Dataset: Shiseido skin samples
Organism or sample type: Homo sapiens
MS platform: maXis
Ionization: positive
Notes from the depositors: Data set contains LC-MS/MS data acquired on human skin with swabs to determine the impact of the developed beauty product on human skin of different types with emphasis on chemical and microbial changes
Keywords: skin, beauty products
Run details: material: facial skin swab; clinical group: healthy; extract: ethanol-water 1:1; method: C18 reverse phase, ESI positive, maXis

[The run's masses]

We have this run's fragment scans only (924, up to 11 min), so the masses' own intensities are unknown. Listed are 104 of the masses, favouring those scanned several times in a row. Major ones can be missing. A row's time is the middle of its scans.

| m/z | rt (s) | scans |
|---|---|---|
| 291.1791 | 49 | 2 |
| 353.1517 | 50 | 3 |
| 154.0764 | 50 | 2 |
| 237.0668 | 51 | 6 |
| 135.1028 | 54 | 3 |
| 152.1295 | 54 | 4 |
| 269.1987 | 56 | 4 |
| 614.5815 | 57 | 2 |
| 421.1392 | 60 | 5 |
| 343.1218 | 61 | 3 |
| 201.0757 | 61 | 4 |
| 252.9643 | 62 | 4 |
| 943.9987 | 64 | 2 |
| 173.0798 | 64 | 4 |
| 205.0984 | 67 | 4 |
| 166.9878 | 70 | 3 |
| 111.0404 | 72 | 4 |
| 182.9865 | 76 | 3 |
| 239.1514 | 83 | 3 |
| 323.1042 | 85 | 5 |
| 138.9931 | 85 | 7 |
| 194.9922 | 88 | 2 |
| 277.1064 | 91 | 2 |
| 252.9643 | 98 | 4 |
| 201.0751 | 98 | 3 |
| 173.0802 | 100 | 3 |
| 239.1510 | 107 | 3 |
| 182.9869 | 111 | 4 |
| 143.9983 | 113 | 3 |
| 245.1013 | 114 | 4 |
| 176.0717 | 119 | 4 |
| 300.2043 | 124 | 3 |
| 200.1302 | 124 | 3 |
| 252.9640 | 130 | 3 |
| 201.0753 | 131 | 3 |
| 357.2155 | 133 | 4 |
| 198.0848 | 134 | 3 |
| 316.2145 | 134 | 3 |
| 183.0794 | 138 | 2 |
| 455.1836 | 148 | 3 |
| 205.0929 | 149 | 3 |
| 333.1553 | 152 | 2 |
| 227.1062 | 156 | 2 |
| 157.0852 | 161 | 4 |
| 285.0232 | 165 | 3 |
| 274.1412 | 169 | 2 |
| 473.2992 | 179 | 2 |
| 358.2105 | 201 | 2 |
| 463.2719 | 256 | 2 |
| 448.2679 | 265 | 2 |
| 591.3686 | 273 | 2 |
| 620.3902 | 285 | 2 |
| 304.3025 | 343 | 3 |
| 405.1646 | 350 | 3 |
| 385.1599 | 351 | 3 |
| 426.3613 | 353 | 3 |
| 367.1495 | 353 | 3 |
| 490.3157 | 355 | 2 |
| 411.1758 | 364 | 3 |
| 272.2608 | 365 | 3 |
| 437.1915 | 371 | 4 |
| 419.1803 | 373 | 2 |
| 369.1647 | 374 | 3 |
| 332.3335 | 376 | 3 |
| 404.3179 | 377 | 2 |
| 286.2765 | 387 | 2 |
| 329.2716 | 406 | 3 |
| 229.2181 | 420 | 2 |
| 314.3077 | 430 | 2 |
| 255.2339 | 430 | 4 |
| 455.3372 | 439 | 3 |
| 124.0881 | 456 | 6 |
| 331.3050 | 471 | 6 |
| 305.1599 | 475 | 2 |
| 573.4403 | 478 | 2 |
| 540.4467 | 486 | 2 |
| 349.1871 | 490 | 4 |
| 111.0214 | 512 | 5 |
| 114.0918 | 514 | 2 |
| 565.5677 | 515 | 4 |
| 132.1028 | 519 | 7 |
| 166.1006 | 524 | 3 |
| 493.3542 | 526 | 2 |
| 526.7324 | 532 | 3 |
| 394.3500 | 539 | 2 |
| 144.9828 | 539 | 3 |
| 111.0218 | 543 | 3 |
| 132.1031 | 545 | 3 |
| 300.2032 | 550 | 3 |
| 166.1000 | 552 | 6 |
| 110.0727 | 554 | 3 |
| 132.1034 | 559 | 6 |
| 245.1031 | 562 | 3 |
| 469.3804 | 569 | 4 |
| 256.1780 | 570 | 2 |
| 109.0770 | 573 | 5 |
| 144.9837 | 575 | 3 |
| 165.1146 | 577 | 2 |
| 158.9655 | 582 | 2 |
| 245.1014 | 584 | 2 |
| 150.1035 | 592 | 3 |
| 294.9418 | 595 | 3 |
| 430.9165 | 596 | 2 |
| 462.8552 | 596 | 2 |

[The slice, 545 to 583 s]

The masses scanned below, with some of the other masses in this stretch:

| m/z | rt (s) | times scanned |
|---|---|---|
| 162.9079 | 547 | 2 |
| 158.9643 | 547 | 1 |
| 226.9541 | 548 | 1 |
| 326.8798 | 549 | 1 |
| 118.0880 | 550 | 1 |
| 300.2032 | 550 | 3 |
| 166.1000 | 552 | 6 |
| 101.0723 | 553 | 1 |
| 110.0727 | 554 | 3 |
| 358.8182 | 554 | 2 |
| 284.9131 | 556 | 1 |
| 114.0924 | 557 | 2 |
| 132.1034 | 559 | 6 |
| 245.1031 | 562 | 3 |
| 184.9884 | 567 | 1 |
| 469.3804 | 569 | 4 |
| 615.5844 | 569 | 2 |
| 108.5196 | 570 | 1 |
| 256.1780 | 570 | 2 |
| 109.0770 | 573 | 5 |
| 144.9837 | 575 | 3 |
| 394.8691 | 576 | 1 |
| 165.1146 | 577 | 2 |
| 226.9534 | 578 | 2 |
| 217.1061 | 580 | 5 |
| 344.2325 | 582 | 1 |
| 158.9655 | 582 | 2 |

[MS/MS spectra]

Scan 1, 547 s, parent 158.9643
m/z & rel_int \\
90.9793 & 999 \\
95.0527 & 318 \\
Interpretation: Likely salt cluster ion. (p = 0.80)

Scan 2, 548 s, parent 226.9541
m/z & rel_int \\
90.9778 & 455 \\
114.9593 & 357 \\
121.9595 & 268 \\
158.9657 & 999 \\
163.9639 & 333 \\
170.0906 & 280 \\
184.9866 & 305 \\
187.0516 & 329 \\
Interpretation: Likely salt cluster ion. A better scan would help confirm this. (p = 0.90)

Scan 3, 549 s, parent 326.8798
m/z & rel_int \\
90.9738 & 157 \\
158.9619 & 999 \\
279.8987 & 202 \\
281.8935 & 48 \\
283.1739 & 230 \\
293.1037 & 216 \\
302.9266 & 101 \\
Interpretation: Likely inorganic or metal-containing ion. A better scan would help confirm this. (p = 0.76)

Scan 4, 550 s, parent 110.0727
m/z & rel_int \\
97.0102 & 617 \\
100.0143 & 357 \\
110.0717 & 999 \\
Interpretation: Ion formula probably C5H8N3+. A better scan would help confirm this.

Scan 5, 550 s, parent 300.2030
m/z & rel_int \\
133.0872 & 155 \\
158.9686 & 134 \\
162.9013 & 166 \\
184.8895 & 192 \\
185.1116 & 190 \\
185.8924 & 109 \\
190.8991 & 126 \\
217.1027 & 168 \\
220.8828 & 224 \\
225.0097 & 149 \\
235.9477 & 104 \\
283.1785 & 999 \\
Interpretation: Ion formula C12H30NO7+; adduct and structure open. A better scan would help confirm this. Much of the strong signal is not assigned to this ion.

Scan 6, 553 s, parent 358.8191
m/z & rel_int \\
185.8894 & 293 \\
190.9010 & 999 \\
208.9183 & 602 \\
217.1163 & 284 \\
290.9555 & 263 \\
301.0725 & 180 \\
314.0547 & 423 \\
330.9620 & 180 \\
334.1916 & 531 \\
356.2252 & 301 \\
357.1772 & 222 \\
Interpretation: Likely inorganic or metal-containing ion. A better scan would help confirm this. (p = 0.75)

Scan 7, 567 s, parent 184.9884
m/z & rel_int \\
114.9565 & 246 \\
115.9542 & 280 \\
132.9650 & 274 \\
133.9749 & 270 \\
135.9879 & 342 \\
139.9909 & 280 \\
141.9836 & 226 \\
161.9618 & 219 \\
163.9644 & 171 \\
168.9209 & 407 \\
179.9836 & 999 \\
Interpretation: Likely inorganic or metal-containing ion. A better scan would help confirm this. (p = 0.68)

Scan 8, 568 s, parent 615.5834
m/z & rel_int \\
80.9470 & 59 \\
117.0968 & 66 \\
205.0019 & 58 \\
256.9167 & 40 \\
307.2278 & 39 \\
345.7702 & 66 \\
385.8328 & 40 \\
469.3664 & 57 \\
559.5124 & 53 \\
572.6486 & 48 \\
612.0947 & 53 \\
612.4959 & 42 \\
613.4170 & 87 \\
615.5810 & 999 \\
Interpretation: Ion formula probably C38H76N2NaO2+. Another ion of the same compound would help confirm this.

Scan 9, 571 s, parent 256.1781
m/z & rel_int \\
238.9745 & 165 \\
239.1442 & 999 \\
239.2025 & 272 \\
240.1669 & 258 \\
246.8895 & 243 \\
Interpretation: Ion formula probably C10H26NO6+. A better scan would help confirm this. Much of the strong signal is not assigned to this ion.

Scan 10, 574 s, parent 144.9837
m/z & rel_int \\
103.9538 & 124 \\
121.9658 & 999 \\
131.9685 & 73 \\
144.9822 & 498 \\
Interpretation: Probably not a sample metabolite as such: chromium adduct ion, CrC2H7NO3+. (p = 0.86)

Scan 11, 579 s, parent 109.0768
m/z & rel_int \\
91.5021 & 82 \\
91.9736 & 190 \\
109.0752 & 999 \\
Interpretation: Ion formula probably C6H9N2+. Possibly formed in the source.

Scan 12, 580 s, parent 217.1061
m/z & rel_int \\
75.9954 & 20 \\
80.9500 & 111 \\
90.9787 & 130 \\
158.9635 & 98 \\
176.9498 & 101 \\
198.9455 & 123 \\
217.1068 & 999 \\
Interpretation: Likely inorganic or metal-containing ion. A better scan would help confirm this. (p = 0.73)

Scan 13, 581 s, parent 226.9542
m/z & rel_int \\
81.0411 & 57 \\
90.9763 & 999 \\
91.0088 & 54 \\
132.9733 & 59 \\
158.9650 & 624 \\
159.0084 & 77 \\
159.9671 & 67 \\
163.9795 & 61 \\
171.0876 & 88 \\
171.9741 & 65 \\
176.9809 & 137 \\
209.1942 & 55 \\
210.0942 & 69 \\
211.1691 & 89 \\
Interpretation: Likely salt cluster ion. (p = 0.97)

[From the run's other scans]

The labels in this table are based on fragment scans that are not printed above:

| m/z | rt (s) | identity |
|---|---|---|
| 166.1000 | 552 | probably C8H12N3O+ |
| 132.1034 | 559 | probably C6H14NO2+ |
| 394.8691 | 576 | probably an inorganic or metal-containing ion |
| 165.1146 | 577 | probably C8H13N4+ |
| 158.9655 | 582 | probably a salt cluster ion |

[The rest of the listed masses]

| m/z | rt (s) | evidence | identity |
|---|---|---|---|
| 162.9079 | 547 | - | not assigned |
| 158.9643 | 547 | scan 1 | probably a salt cluster ion |
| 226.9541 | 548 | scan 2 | probably a salt cluster ion |
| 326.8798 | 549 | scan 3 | probably an inorganic or metal-containing ion |
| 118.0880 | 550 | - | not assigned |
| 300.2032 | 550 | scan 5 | probably C12H30NO7+ (the spectrum may be mixed) |
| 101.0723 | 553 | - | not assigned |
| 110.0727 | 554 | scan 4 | tentatively C5H8N3+ |
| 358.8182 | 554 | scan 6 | probably an inorganic or metal-containing ion |
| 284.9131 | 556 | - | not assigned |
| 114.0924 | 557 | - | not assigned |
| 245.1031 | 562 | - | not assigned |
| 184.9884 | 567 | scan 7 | probably an inorganic or metal-containing ion |
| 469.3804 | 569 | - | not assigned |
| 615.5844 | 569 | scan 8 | tentatively C38H76N2NaO2+ |
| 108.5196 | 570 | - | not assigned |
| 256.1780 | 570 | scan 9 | tentatively C10H26NO6+ (the spectrum may be mixed) |
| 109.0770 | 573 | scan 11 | tentatively C6H9N2+ |
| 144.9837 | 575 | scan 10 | probably a chromium adduct ion |
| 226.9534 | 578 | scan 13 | probably a salt cluster ion |
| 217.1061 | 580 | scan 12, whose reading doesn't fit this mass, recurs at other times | not assigned (perhaps background, or a peak's tail) |
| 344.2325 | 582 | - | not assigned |